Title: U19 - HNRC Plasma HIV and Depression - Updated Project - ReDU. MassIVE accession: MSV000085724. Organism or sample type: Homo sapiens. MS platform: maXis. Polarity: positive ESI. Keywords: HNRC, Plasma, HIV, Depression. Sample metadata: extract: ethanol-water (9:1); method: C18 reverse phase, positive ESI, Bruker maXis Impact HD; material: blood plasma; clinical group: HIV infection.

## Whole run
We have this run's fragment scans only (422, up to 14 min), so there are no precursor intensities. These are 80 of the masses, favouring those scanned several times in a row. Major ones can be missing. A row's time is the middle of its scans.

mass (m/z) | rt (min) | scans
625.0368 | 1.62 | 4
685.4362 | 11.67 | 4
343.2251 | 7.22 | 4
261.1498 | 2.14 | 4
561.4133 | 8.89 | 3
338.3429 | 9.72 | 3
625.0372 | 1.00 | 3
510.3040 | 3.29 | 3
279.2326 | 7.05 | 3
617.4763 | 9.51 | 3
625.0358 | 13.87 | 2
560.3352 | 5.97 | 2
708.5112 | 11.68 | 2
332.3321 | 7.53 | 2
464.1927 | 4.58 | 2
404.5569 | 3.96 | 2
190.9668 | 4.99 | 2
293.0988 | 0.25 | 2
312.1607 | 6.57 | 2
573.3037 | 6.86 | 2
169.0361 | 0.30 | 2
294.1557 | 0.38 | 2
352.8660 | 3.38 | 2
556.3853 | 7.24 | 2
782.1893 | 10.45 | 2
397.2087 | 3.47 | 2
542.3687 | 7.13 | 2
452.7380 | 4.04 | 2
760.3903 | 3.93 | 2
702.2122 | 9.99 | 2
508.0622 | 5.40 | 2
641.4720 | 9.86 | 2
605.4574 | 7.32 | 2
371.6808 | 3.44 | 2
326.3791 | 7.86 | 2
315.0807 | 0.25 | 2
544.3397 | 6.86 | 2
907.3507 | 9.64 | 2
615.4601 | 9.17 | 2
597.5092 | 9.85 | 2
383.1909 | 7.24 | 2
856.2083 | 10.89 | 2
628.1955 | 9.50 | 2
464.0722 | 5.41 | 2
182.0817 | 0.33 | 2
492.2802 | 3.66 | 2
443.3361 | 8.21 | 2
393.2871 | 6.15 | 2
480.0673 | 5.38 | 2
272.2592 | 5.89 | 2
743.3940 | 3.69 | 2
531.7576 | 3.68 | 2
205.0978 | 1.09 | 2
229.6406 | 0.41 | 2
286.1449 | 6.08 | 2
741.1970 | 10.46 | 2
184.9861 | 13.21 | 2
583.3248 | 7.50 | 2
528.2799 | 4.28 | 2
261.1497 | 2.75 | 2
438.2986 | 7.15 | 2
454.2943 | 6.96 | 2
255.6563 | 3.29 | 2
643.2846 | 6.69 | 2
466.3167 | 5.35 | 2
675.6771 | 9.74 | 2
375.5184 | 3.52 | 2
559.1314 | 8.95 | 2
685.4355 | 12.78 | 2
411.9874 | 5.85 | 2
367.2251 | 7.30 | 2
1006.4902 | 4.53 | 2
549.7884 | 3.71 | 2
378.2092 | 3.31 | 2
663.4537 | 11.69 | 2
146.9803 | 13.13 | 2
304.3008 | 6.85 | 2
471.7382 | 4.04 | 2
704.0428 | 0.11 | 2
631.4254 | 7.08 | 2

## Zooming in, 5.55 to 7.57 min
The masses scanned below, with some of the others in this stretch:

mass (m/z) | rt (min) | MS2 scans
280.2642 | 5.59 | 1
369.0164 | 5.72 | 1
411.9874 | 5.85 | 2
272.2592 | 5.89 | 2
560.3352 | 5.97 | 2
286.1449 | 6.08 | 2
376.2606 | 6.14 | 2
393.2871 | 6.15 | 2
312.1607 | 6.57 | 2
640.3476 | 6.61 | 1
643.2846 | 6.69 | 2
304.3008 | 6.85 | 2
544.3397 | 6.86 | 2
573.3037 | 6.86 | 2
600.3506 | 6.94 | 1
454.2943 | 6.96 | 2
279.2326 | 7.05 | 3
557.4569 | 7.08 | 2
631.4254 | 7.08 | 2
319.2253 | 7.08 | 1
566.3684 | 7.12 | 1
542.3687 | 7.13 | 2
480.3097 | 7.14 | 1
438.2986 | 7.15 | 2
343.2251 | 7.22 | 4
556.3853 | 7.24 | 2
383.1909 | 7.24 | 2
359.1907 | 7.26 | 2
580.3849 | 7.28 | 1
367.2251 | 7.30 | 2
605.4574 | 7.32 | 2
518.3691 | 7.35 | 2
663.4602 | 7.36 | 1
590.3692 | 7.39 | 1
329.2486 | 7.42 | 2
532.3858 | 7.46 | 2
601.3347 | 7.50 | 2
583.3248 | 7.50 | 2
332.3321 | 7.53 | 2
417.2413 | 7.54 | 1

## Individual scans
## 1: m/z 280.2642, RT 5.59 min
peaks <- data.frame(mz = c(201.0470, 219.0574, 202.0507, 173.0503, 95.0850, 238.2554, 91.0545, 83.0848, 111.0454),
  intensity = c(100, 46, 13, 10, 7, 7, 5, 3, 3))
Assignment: Best ion formula, uncertain: C18H34NO+. The call may need more than this one scan. Much of the strong signal is not assigned to this ion.

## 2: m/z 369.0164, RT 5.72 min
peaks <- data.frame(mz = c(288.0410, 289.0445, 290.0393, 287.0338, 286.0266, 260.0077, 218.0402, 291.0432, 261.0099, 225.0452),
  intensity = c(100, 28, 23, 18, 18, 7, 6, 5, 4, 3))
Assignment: Ranked ion formulas (unconfirmed): C12H14KN2O7S+, score 0.15. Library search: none.

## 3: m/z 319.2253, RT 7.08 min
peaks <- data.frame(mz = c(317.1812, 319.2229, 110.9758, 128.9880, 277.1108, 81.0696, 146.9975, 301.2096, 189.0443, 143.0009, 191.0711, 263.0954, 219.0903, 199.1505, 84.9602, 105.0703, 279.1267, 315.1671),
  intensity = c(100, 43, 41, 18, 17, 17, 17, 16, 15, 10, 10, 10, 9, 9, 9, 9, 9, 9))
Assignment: Small ions: 105.0703 C8H9+, 81.0696 C6H9+. No confident formula. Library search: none.

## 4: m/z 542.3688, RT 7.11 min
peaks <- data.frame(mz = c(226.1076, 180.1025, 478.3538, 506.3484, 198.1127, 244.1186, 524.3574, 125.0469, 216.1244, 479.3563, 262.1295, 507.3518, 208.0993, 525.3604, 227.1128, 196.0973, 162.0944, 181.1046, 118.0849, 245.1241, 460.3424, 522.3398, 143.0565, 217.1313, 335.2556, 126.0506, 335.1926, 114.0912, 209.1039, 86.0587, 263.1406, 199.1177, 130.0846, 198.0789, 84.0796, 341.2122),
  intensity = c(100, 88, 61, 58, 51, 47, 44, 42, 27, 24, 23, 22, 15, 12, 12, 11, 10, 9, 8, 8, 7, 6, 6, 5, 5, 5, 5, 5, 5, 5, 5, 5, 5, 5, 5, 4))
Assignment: C29H52NO8+; most likely C29H51NO8 as [M+H]+. No structure assigned.
Peaks:
524.3574: C29H50NO7+
506.3484: C29H48NO6+
478.3538: C28H48NO5+
460.3424: C28H46NO4+
262.1295: C11H20NO6+
244.1186: C11H18NO5+
226.1076: C11H16NO4+
198.1127: C10H16NO3+
196.0973: C10H14NO3+
180.1025: C10H14NO2+
125.0469: C6H7NO2+•
114.0912: C6H12NO+

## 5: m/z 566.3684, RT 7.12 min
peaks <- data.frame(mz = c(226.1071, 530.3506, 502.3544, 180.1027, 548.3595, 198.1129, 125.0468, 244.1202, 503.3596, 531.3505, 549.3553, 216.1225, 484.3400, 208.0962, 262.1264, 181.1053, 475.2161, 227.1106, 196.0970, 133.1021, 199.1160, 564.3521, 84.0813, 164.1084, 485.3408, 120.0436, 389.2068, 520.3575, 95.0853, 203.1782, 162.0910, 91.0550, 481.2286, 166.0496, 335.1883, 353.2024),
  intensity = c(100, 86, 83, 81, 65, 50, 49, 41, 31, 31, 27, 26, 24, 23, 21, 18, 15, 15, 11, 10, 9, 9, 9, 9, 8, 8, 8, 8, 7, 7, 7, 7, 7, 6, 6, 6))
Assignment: Small ions: 95.0853 C7H11+, 91.0550 C7H7+, 84.0813 C5H10N+. No confident formula. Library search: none.

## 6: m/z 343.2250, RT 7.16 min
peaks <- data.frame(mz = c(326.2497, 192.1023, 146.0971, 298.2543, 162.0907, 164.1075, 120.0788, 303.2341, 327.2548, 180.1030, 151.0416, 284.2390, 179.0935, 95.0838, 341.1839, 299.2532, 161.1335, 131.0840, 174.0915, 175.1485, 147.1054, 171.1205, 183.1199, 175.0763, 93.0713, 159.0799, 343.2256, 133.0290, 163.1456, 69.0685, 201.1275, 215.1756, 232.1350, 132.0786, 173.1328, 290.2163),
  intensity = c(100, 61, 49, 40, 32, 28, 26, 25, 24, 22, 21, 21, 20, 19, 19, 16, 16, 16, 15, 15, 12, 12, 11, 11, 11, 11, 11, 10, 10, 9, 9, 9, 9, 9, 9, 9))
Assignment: Best ion formula, uncertain: C20H32NaO3+. A better scan would help confirm this. Much of the strong signal is not assigned to this ion.

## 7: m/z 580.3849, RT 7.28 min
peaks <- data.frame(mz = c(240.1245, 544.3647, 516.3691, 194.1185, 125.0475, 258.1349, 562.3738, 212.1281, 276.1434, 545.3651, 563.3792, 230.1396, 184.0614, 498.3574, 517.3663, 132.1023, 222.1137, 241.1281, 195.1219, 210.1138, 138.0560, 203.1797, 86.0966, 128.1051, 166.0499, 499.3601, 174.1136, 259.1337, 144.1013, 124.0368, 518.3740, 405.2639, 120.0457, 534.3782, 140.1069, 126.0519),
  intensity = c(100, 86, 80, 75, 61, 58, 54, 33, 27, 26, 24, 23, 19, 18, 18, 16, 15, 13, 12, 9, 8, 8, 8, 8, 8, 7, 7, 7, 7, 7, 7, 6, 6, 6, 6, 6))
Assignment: Best ion formula, uncertain: C32H54NO8+.
Peaks:
562.3738: C32H52NO7+
544.3647: C32H50NO6+
534.3782: C31H52NO6+
516.3691: C31H50NO5+
498.3574: C31H48NO4+
405.2639: C24H37O5+
276.1434: C12H22NO6+
259.1337: C16H19O3+
258.1349: C12H20NO5+
230.1396: C11H20NO4+
222.1137: C12H16NO3+
212.1281: C11H18NO3+
203.1797: C15H23+
194.1185: C11H16NO2+
184.0614: C8H10NO4+
166.0499: C8H8NO3+
144.1013: C7H14NO2+
140.1069: C8H14NO+
132.1023: C6H14NO2+
125.0475: C6H7NO2+•
86.0966: C5H12N+

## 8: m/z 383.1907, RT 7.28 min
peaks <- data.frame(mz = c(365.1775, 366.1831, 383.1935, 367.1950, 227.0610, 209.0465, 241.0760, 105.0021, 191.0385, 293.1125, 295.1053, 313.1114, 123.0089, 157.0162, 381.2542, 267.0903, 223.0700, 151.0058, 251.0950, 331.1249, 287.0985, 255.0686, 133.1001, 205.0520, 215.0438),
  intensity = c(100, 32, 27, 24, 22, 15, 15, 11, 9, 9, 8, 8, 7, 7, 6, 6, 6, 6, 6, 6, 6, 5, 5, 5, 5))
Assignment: Best ion formula, uncertain: C21H24FN4O2+.
Peaks:
365.1775: C21H22FN4O+
287.0985: C19H12FN2+
255.0686: C13H8FN4O+
251.0950: C11H12FN4O2+
241.0760: C14H10FN2O+
227.0610: C13H8FN2O+
157.0162: C4H2FN4O2+

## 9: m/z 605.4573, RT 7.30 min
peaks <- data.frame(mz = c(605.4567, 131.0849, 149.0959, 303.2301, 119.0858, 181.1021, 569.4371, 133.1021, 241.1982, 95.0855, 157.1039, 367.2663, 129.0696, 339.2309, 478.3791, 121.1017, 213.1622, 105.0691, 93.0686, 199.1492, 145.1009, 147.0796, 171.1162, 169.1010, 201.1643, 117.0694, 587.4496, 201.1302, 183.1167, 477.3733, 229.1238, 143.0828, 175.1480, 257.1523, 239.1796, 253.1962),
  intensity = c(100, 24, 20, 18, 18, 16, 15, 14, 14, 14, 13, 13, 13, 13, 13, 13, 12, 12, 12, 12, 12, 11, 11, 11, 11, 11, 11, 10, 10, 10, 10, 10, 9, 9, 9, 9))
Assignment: Best ion formula, uncertain: C40H61O4+.
Peaks:
605.4567: C40H61O4+ precursor
569.4371: C40H57O2+
478.3791: C33H50O2+•
477.3733: C33H49O2+
339.2309: C23H31O2+
257.1523: C17H21O2+
253.1962: C19H25+
239.1796: C18H23+
201.1643: C15H21+
199.1492: C15H19+
183.1167: C14H15+
181.1021: C14H13+
175.1480: C13H19+
171.1162: C13H15+
169.1010: C13H13+
149.0959: C10H13O+
147.0796: C10H11O+
145.1009: C11H13+
133.1021: C10H13+
131.0849: C10H11+
129.0696: C10H9+
121.1017: C9H13+
119.0858: C9H11+
117.0694: C9H9+
105.0691: C8H9+
95.0855: C7H11+

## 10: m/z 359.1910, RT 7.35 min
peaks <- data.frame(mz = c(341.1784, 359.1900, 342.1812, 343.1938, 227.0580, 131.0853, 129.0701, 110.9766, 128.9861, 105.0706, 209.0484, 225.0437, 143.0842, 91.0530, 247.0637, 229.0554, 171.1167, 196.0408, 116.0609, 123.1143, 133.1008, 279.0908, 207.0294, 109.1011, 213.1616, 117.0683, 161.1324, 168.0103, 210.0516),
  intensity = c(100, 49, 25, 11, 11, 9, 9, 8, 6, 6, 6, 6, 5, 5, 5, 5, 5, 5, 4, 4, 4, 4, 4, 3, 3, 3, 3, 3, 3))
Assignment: Mass differences fit H2O to 341.1784. Small ions: 131.0853 C10H11+, 129.0701 C10H9+, 105.0706 C8H9+. Ranked ion formulas (unconfirmed): C19H27N4OS+, score 0.15. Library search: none.

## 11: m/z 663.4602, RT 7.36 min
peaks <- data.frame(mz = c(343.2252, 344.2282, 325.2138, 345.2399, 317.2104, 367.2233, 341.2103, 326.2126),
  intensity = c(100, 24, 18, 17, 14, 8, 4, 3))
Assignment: Best ion formula, uncertain: C40H64NaO6+.
Peaks:
367.2233: C22H32NaO3+
345.2399: C20H34NaO3+
325.2138: C20H30NaO2+

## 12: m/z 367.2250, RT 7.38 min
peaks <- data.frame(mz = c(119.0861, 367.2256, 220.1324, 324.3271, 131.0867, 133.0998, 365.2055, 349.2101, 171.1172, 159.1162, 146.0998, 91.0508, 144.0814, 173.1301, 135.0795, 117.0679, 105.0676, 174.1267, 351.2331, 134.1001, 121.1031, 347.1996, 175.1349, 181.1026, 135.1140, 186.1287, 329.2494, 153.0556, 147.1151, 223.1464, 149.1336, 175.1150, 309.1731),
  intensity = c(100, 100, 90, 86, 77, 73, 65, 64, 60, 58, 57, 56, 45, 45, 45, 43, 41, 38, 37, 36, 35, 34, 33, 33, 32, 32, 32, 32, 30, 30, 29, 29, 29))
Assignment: Best ion formula, uncertain: C22H32NaO3+.

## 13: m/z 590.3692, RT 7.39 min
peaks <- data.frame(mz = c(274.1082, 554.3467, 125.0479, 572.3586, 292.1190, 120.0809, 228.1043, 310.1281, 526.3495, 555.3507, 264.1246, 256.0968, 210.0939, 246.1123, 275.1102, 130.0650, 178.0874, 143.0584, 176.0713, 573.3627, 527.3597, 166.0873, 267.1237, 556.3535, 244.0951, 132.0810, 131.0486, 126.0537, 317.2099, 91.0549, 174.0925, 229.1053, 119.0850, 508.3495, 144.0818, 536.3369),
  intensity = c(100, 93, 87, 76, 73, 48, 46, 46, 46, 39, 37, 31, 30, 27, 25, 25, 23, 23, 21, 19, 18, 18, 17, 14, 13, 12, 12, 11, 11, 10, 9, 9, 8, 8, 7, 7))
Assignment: Best ion formula, uncertain: C33H52NO8+.
Peaks:
572.3586: C33H50NO7+
554.3467: C33H48NO6+
536.3369: C33H46NO5+
526.3495: C29H50O8+•
317.2099: C20H29O3+
310.1281: C15H20NO6+
292.1190: C15H18NO5+
274.1082: C15H16NO4+
267.1237: C14H19O5+
256.0968: C15H14NO3+
246.1123: C14H16NO3+
244.0951: C11H16O6+•
176.0713: C10H10NO2+
144.0818: C10H10N+
132.0810: C9H10N+
131.0486: C9H7O+
130.0650: C9H8N+
125.0479: C6H7NO2+•
120.0809: C8H10N+
119.0850: C9H11+
91.0549: C7H7+

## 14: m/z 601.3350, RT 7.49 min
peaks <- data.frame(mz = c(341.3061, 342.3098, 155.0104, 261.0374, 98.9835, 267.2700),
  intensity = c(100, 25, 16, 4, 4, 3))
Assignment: Probably LPI 18:0, C27H53O12P, as [M+H]+.
Peaks:
341.3061: C21H41O3+
261.0374: C6H14O9P+
155.0104: C3H8O5P+
98.9835: H4O4P+

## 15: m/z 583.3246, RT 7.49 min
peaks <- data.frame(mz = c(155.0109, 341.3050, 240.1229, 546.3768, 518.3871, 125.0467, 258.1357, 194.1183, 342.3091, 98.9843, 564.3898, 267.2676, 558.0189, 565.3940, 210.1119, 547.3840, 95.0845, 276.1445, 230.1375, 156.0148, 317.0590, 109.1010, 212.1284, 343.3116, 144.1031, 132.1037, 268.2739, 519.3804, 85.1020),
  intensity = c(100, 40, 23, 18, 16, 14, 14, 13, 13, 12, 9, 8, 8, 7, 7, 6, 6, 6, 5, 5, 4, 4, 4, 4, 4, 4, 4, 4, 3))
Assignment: A weak lead: LPI 18:0, C27H53O12P, [M+H-H2O]+.
Peaks:
341.3050: C21H41O3+
267.2676: C18H35O+
155.0109: C3H8O5P+
109.1010: C8H13+
98.9843: H4O4P+
95.0845: C7H11+

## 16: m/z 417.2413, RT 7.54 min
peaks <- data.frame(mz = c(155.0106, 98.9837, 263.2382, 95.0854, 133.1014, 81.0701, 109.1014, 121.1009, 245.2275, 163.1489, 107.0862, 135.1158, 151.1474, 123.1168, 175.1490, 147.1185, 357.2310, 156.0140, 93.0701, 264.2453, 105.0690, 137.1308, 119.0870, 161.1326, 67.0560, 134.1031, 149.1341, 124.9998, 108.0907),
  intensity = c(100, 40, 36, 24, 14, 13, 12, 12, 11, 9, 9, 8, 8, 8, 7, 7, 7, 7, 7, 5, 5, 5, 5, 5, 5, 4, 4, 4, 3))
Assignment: Best ion formula, uncertain: C21H38O6P+.
Peaks:
263.2382: C18H31O+
245.2275: C18H29+
175.1490: C13H19+
163.1489: C12H19+
161.1326: C12H17+
155.0106: C3H8O5P+
151.1474: C11H19+
133.1014: C10H13+
123.1168: C9H15+
121.1009: C9H13+
109.1014: C8H13+
107.0862: C8H11+
105.0690: C8H9+
98.9837: H4O4P+
95.0854: C7H11+
93.0701: C7H9+
81.0701: C6H9+
Structure candidates for C21H37O6P [M+H]+, most likely first:
43% CPA(18:2(9Z,12Z)/0:0), CCCCCC=CCC=CCCCCCCCC(=O)OCC1COP(=O)(O)O1
57% none of these

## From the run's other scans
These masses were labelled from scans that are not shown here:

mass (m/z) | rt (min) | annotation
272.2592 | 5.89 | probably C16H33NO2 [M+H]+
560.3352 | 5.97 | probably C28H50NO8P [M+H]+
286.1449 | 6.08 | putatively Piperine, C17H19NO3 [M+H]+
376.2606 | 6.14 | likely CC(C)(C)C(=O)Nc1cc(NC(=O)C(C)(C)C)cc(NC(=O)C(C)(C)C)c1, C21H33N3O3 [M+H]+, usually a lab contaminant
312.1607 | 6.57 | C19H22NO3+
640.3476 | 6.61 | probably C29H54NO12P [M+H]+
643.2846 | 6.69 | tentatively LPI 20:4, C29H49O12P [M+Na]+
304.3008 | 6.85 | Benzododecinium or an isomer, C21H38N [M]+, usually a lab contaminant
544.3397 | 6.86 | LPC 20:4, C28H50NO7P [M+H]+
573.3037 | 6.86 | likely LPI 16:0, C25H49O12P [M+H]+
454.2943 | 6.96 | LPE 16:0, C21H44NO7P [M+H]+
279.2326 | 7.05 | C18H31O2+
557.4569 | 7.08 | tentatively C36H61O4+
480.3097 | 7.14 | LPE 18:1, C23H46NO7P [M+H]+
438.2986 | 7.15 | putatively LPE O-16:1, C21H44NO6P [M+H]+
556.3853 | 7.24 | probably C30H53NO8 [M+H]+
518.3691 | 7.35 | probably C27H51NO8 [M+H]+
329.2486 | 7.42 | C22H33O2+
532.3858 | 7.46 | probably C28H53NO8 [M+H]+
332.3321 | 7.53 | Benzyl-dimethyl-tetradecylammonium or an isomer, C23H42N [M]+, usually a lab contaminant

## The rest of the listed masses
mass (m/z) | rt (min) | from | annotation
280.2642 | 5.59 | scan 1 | tentatively C18H34NO+ (the spectrum may be mixed)
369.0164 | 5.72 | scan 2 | unlabelled
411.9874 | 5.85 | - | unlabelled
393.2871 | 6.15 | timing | probably [M+NH4]+ of the molecule that gives 376.2606 (C21H33N3O3), usually a lab contaminant
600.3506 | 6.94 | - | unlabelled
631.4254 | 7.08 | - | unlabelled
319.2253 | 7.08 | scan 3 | unlabelled
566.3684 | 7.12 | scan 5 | unlabelled
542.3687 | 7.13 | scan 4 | probably C29H51NO8 [M+H]+
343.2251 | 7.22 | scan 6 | tentatively C20H32NaO3+ (the spectrum may be mixed)
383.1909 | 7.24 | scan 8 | tentatively C21H24FN4O2+
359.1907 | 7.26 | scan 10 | unlabelled
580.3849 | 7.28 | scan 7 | tentatively C32H54NO8+
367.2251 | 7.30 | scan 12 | tentatively C22H32NaO3+
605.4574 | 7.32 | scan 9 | tentatively C40H61O4+
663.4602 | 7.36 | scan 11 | tentatively C40H64NaO6+
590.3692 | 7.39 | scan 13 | tentatively C33H52NO8+
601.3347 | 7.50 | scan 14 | likely LPI 18:0, C27H53O12P [M+H]+
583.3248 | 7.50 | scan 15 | tentatively LPI 18:0, C27H53O12P [M+H-H2O]+
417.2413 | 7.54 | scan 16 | tentatively C21H38O6P+

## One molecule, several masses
- At 6.14 min, 2 masses probably come from one molecule, likely CC(C)(C)C(=O)Nc1cc(NC(=O)C(C)(C)C)cc(NC(=O)C(C)(C)C)c1 (C21H33N3O3), usually a lab contaminant: 376.2606 [M+H]+ and 393.2871 [M+NH4]+.